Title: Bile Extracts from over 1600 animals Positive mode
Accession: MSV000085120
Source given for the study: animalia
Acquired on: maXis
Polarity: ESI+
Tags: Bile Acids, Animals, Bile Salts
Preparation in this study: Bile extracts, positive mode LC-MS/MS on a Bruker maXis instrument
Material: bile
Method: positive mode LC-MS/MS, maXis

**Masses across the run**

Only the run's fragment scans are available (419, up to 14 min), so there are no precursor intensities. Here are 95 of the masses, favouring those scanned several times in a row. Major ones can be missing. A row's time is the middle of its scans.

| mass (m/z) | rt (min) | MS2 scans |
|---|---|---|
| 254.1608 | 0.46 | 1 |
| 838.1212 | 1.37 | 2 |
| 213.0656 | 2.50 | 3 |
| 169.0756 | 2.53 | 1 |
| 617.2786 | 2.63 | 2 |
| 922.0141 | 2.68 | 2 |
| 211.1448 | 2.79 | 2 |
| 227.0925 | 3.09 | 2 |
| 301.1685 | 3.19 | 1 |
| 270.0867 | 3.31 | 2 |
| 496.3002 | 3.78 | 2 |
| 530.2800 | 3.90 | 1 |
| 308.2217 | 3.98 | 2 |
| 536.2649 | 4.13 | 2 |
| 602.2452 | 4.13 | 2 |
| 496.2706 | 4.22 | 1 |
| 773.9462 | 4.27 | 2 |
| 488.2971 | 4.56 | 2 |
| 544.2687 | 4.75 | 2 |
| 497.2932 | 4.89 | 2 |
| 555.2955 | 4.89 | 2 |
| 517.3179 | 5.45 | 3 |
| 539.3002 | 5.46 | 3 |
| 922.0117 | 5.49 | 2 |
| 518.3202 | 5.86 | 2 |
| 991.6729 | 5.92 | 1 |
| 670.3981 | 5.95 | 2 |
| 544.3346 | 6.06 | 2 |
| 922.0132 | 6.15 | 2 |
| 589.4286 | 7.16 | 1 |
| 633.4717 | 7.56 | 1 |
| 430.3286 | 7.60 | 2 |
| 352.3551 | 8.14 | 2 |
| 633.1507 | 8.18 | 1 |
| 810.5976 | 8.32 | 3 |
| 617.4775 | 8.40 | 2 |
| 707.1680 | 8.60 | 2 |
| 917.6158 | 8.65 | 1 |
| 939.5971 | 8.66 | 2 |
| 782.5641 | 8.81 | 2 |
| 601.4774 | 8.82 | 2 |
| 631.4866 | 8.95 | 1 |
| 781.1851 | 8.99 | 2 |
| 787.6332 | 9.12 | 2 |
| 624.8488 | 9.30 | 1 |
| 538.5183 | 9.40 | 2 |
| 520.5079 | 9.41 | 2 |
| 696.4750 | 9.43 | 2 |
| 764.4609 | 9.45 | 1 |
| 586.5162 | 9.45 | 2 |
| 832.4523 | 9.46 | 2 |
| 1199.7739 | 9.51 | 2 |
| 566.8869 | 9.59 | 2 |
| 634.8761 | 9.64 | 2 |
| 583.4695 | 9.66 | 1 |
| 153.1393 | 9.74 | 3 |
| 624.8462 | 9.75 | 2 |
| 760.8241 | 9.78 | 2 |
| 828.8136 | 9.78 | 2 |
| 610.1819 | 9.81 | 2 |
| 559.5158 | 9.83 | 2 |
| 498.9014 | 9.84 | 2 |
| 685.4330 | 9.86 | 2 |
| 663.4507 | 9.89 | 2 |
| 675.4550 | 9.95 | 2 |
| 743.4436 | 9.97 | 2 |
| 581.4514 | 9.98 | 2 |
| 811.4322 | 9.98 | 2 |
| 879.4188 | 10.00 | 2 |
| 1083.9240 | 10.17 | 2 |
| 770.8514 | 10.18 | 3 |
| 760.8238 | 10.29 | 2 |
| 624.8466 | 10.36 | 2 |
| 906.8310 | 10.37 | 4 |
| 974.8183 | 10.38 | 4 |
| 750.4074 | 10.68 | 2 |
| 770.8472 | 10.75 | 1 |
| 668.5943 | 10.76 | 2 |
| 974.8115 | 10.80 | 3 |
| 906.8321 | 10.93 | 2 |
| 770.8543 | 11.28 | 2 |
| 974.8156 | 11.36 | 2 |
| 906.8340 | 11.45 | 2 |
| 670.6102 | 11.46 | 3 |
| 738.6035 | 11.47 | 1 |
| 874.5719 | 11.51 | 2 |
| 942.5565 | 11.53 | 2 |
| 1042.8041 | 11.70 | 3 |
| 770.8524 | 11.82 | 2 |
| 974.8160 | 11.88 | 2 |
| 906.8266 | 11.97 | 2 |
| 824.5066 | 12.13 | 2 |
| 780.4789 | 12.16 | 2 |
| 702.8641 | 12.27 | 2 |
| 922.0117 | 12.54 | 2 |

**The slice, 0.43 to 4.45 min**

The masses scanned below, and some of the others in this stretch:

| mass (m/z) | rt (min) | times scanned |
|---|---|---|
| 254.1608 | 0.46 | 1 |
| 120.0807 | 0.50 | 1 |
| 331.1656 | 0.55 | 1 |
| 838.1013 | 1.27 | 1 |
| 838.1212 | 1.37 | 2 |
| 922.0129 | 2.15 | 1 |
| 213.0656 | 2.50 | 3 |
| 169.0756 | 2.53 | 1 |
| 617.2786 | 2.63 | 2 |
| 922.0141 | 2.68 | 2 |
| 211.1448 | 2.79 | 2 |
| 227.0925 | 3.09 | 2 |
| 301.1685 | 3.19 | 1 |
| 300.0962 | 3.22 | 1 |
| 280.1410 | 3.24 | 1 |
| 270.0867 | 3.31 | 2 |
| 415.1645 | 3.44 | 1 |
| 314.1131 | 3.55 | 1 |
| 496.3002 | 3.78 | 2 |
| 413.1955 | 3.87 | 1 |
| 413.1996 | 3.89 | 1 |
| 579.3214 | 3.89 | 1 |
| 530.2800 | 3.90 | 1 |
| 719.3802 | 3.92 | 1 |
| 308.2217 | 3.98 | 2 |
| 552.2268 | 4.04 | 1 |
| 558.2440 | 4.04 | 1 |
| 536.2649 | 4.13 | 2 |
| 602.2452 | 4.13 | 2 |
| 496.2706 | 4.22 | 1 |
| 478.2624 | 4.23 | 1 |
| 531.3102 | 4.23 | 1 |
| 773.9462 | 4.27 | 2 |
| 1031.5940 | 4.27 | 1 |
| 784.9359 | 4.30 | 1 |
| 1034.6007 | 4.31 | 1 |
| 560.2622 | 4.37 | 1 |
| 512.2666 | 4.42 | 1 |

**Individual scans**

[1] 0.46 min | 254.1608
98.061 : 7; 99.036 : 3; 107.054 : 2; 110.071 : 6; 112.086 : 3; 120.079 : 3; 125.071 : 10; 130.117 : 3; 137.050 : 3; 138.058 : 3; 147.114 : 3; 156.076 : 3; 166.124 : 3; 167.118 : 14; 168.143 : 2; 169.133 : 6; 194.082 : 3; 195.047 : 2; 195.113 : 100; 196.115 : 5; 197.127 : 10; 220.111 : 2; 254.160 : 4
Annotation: [M+H]+ of C11H19N5O2; a weak lead is Verpacamide A, NC(N)=NCCCC1NC(=O)C2CCCN2C1=O or something close to it. Class: Carboxylic acids and derivatives.
Assigned peaks:
- 98.061 C5H8NO+
- 110.071 C5H8N3+
- 125.071 C6H9N2O+
- 167.118 C9H15N2O+ (loss of C2H5N3O)
- 169.133 C9H17N2O+ (loss of C2H3N3O)
- 195.113 C10H15N2O2+ (loss of CH5N3)
- 197.127 C10H17N2O2+ (loss of CH3N3)
- 254.160 C11H20N5O2+ precursor

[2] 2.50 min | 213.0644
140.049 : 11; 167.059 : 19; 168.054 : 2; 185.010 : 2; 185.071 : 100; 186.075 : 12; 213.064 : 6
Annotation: Ion C12H9N2O2+, likely [M+H]+ of C12H8N2O2; structure open. A better scan would help confirm this.
Assigned peaks:
- 140.049 C10H6N+ (loss of C2H3NO2)
- 167.059 C11H7N2+ (loss of CH2O2)
- 185.071 C11H9N2O+ (loss of CO)
- 213.064 C12H9N2O2+ precursor
Structure candidates for C12H8N2O2 [M+H]+, most likely first:
- 0.11 9H-beta-carboline-3-carboxylic acid, O=C(O)c1cc2c3ccccc3nc-2c[nH]1
- 0.04 9H-pyrido[3,4-b]indole-3-carboxylic acid, O=C(O)c1cc2c(cn1)[nH]c1ccccc12
- 0.85 something else

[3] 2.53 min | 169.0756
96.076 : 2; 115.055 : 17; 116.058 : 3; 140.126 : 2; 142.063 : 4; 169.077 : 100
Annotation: Tentatively Norharman, c1ccc2c(c1)[nH]c1cnccc12 (C11H8N2, [M+H]+).
Assigned peaks:
- 115.055 C9H7+ (loss of C2H2N2)
- 142.063 C10H8N+ (loss of HCN)
- 169.077 C11H9N2+ precursor
Structure candidates for C11H8N2 [M+H]+, most likely first:
- 0.52 Norharman, c1ccc2c(c1)[nH]c1cnccc12
- 0.04 5-Carboline, c1ccc2c(c1)[nH]c1ccncc12
- 0.44 something else

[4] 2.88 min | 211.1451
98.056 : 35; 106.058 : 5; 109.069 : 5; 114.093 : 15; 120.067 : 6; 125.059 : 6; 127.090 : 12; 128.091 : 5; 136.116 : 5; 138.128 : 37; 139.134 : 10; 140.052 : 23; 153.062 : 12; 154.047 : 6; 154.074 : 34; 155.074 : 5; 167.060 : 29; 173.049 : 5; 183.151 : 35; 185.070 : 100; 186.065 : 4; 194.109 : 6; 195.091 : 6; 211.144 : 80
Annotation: The ion is C11H19N2O2+. A better scan would help confirm this. Much of the strong signal is not assigned to this ion.

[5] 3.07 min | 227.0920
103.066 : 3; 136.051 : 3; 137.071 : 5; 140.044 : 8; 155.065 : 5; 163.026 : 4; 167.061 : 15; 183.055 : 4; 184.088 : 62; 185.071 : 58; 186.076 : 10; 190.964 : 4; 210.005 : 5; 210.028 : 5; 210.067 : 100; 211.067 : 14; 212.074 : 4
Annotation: Ion C12H11N4O+, likely [M+H]+ of C12H10N4O; structure open.
Assigned peaks:
- 167.061 C11H7N2+ (loss of CH4N2O)
- 184.088 C11H10N3+ (loss of HNCO)
- 185.071 C11H9N2O+ (loss of CH2N2)
- 210.067 C12H8N3O+ (loss of NH3)
Structure candidates for C12H10N4O [M+H]+, most likely first:
- 0.05 2-amino-7-methyl-3H-pyrimido[4,5-b]quinolin-4-one, Cc1ccc2nc3nc(N)[nH]c(=O)c3cc2c1
- 0.04 2-amino-5-phenyl-3,7-dihydropyrrolo[2,3-d]pyrimidin-4-one, Nc1nc2[nH]cc(-c3ccccc3)c2c(=O)[nH]1
- 0.04 2-amino-6-phenyl-3,7-dihydropyrrolo[2,3-d]pyrimidin-4-one, Nc1nc2[nH]c(-c3ccccc3)cc2c(=O)[nH]1
- 0.04 2-amino-9-methyl-3H-pyrimido[4,5-b]quinolin-4-one, Cc1cccc2cc3c(=O)[nH]c(N)nc3nc12
- 0.83 something else

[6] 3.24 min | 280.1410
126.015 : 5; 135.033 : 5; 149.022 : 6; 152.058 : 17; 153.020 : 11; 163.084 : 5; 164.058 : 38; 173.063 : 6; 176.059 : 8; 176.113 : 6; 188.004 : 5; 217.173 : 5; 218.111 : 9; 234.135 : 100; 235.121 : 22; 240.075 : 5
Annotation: Ion C12H18N5O3+, likely [M+H]+ of C12H17N5O3; structure open.
Assigned peaks:
- 176.113 C5H14N5O2+
- 234.135 C11H16N5O+ (loss of CH2O2)
- 235.121 C11H15N4O2+ (loss of CH3NO)

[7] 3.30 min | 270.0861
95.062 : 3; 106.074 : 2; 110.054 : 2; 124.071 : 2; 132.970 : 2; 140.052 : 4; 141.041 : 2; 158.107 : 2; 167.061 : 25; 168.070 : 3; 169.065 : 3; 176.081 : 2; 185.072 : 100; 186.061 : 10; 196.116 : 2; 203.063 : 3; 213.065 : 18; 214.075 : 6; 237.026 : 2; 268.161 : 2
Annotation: Formula candidates: C12H17NO4P+, score 0.11.

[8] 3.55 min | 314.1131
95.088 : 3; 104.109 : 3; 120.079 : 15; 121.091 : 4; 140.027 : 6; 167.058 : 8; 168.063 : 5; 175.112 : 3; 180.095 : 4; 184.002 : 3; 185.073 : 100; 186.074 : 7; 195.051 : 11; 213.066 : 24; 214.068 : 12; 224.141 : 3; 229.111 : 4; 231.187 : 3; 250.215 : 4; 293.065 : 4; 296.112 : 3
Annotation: Tentatively CC(O)C(NC(=O)c1cc2c(cn1)[nH]c1ccccc12)C(=O)O (C16H15N3O4, [M+H]+).
Assigned peaks:
- 120.079 C8H10N+
- 185.073 C11H9N2O+
- 213.066 C12H9N2O2+
Structure candidates for C16H15N3O4 [M+H]+, most likely first:
- 0.69 CC(O)C(NC(=O)c1cc2c(cn1)[nH]c1ccccc12)C(=O)O
- 0.31 something else

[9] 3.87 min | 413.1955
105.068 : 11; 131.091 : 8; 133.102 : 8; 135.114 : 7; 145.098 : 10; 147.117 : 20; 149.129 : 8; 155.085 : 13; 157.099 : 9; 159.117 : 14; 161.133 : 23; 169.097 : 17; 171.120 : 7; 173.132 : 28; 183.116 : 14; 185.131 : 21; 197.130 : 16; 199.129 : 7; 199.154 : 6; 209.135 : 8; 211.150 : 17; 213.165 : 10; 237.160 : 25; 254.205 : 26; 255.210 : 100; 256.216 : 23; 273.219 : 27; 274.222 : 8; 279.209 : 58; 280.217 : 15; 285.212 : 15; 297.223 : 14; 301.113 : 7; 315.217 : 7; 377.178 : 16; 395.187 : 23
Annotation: Mass differences fit H2O to 395.187, 2 H2O to 377.178. Small ions: 159.117 C12H15+, 133.102 C10H13+. Formula candidates: C24H30ClN2O2+, score 0.36.

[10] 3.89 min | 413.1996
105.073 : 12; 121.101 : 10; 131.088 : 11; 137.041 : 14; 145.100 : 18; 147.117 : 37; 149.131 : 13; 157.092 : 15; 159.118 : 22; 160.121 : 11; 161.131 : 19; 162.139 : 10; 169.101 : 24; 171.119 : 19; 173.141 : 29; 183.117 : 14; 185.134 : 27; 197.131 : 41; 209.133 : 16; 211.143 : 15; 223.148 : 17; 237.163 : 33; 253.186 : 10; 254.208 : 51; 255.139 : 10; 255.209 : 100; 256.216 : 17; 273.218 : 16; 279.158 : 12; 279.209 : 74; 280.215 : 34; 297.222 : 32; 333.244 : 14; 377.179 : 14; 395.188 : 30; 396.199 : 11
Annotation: Mass differences fit H2O to 395.188, 2 H2O to 377.179, SO3 to 333.244. Formula candidates: C22H29N4O2S+, score 0.33.

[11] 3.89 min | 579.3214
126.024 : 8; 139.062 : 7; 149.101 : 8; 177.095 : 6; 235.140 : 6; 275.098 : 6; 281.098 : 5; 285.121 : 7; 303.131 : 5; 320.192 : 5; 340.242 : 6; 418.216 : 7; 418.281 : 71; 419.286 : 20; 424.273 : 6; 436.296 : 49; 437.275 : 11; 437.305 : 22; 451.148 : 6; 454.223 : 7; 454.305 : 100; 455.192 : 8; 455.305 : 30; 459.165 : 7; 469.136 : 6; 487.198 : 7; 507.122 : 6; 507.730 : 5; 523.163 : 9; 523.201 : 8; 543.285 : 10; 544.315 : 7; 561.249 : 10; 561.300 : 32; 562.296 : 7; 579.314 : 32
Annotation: Formula candidates: C29H47N4O6S+, score 0.14.

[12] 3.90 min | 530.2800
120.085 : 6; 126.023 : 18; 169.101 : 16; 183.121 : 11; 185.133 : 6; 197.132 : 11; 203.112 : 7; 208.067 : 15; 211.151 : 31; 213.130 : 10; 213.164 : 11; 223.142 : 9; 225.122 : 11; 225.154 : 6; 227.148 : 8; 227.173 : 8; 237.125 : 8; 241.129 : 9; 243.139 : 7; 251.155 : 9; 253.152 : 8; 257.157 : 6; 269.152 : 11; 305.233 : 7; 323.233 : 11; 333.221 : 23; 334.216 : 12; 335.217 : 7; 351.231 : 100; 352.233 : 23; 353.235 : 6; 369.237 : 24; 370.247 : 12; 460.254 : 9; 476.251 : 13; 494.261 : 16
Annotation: Best ion formula, uncertain: C26H44NO8S+. Class: Steroids and steroid derivatives.
Assigned peaks:
- 120.085 C5H14NS+
- 126.023 C2H8NO3S+
- 169.101 C13H13+
- 183.121 C11H19S+
- 185.133 C14H17+
- 197.132 C15H17+
- 203.112 C10H19O2S+
- 211.151 C13H23S+
- 213.164 C16H21+
- 227.148 C13H23OS+
- 241.129 C9H21O7+
- 243.139 C16H19O2+
- 257.157 C14H25O2S+
- 269.152 C18H21O2+
- 334.216 C23H28NO+
- 351.231 C24H31O2+
- 370.247 C16H36NO8+
- 476.251 C26H38NO5S+ (loss of 3 H2O)
- 494.261 C26H40NO6S+ (loss of 2 H2O)

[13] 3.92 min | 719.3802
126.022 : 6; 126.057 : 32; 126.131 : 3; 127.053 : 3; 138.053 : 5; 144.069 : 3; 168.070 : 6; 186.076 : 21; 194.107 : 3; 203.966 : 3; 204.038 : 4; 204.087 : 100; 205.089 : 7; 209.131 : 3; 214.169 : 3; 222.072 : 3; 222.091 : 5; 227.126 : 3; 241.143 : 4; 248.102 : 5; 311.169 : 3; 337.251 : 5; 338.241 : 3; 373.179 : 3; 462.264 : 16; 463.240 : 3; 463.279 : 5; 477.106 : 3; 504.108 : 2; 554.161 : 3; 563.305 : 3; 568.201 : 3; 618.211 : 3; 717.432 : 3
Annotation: Best ion formula, uncertain: C34H59N2O12S+.
Assigned peaks:
- 126.022 C2H8NO3S+
- 168.070 C5H14NO3S+
- 186.076 C8H12NO4+
- 204.087 C8H14NO5+
- 222.091 C15H12NO+

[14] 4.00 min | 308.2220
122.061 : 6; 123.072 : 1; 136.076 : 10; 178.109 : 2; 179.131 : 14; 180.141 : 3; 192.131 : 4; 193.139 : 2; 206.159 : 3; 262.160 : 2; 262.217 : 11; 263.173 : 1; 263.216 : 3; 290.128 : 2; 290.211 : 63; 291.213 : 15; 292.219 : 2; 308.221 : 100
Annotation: Ion C18H30NO3+, likely [M+H]+ of C18H29NO3; structure open. A better scan would help confirm this.
Assigned peaks:
- 122.061 C7H8NO+
- 136.076 C8H10NO+
- 262.217 C17H28NO+ (loss of CH2O2)
- 290.211 C18H28NO2+ (loss of H2O)
- 308.221 C18H30NO3+ precursor

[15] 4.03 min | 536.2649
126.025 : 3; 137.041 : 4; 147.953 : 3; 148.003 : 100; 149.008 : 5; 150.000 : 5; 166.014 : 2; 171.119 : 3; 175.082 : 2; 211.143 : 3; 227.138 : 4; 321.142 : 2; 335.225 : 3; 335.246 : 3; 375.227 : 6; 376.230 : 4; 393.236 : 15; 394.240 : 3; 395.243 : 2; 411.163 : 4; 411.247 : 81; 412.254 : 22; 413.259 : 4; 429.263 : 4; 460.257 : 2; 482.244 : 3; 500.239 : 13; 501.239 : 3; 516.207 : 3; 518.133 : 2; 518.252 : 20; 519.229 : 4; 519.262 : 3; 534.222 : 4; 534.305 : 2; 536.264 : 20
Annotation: [M+Na]+ of C26H43NO7S; a weak lead is CC(CCC(=O)NCCS(=O)(=O)O)C1CCC2C3C(O)CC4CC(O)CCC4(C)C3CC(=O)C12C or something close to it.
Assigned peaks:
- 411.247 C24H36NaO4+
- 412.254 C22H38NO4S+
- 518.252 C26H41NNaO6S+ (loss of H2O)
- 536.264 C26H43NNaO7S+ precursor

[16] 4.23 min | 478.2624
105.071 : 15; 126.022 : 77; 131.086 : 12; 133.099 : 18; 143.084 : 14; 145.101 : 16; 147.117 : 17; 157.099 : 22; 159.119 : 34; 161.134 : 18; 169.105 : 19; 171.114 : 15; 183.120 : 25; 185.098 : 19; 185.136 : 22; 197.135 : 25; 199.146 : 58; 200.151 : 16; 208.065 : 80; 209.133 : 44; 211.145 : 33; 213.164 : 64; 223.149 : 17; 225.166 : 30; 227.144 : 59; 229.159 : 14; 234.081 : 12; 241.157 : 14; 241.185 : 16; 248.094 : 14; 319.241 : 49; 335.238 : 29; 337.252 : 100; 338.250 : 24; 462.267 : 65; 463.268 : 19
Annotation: Best ion formula, uncertain: C26H40NO5S+. A better scan would help confirm this.
Assigned peaks:
- 105.071 C8H9+
- 126.022 C2H8NO3S+
- 131.086 C10H11+
- 143.084 C11H11+
- 145.101 C11H13+
- 147.117 C11H15+
- 159.119 C9H19S+
- 161.134 C9H21S+
- 169.105 C10H17S+
- 183.120 C11H19S+
- 185.136 C11H21S+
- 197.135 C12H21S+
- 199.146 C15H19+
- 208.065 C7H14NO4S+
- 209.133 C16H17+
- 213.164 C16H21+
- 223.149 C17H19+
- 225.166 C14H25S+
- 229.159 C16H21O+
- 234.081 C9H16NO4S+
- 241.157 C17H21O+
- 319.241 C24H31+
- 337.252 C24H33O+

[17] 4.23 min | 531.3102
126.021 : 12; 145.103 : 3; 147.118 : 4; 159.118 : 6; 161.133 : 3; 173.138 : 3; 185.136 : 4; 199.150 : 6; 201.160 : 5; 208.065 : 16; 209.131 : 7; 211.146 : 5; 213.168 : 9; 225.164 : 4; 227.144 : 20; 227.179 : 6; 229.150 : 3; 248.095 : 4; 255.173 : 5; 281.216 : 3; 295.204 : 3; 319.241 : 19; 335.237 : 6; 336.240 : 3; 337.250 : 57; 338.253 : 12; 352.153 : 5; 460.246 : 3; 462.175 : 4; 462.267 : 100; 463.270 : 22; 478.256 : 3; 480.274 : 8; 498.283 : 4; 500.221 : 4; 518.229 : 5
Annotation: The ion is C26H47N2O7S+. A better scan would help confirm this.

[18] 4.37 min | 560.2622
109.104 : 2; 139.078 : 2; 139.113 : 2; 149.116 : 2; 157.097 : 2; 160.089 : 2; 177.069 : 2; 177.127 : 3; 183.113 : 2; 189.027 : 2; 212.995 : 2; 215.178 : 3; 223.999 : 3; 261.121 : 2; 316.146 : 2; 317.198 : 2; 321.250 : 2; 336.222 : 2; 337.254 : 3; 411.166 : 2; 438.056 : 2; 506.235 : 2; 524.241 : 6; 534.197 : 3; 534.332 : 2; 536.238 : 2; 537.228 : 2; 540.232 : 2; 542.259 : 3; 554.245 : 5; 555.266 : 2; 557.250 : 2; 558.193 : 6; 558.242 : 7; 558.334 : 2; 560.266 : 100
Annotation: Mass differences fit 2 H2O to 524.241, 3 H2O to 506.235. Small ions: 149.116 C7H17O3+.

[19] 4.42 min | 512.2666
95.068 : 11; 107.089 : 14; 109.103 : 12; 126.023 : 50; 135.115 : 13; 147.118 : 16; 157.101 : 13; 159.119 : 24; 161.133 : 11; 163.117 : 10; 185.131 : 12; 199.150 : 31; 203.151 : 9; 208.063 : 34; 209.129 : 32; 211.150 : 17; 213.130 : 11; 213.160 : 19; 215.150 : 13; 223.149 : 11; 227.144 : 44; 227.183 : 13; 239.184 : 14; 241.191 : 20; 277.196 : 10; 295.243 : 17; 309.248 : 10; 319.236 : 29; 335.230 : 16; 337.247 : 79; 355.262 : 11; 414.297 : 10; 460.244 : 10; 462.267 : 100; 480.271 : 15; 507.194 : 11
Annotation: Best ion formula, uncertain: C26H42NO7S+.
Assigned peaks:
- 109.103 C8H13+
- 126.023 C2H8NO3S+
- 135.115 C10H15+
- 147.118 C11H15+
- 157.101 C12H13+
- 159.119 C9H19S+
- 161.133 C12H17+
- 185.131 C14H17+
- 208.063 C7H14NO4S+
- 211.150 C13H23S+
- 213.130 C12H21OS+
- 227.183 C14H27S+
- 239.184 C15H27S+
- 355.262 C24H35O2+

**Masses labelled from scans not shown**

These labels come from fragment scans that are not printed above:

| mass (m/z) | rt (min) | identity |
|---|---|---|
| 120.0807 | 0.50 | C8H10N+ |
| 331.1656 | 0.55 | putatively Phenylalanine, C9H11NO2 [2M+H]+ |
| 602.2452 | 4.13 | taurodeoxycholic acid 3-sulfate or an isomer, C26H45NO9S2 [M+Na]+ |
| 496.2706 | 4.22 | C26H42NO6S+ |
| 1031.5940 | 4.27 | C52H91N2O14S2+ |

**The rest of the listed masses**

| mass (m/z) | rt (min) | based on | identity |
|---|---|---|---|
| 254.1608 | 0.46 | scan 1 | tentatively Verpacamide A or an isomer, C11H19N5O2 [M+H]+ |
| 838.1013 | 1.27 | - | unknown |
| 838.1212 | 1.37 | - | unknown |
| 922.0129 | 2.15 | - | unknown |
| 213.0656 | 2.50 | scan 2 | probably C12H8N2O2 [M+H]+ |
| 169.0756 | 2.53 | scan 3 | tentatively Norharman, C11H8N2 [M+H]+ |
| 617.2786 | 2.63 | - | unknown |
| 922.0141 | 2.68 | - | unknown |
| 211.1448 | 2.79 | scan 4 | probably C11H19N2O2+ (the spectrum may be mixed) |
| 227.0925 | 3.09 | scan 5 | probably C12H10N4O [M+H]+ |
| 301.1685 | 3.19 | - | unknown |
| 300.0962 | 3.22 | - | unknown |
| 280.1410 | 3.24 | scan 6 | probably C12H17N5O3 [M+H]+ |
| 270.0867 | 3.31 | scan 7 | unknown |
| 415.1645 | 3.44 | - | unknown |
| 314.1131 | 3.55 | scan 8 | tentatively CC(O)C(NC(=O)c1cc2c(cn1)[nH]c1ccccc12)C(=O)O, C16H15N3O4 [M+H]+ |
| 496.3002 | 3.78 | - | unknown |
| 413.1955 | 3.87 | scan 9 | unknown |
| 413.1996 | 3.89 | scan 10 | unknown |
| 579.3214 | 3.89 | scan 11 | unknown |
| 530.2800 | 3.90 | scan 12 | tentatively C26H44NO8S+ |
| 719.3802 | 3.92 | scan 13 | tentatively C34H59N2O12S+ |
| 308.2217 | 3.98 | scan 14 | probably C18H29NO3 [M+H]+ |
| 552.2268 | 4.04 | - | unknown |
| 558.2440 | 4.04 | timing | probably [M+2Na-H]+ of the molecule that gives 536.2649 (C26H43NO7S) |
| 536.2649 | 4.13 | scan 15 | tentatively CC(CCC(=O)NCCS(=O)(=O)O)C1CCC2C3C(O)CC4CC(O)CCC4(C)C3CC(=O)C12C or an isomer, C26H43NO7S [M+Na]+ |
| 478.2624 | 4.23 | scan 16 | tentatively C26H40NO5S+ |
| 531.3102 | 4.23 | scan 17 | probably C26H47N2O7S+ |
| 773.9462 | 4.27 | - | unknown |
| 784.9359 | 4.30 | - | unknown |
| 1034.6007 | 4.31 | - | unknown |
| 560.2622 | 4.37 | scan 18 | unknown |
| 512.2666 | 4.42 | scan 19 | tentatively C26H42NO7S+ |

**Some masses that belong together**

- At 4.13 min, 2 masses probably come from one molecule, tentatively CC(CCC(=O)NCCS(=O)(=O)O)C1CCC2C3C(O)CC4CC(O)CCC4(C)C3CC(=O)C12C or an isomer (C26H43NO7S): 536.2649 [M+Na]+ and 558.2440 [M+2Na-H]+.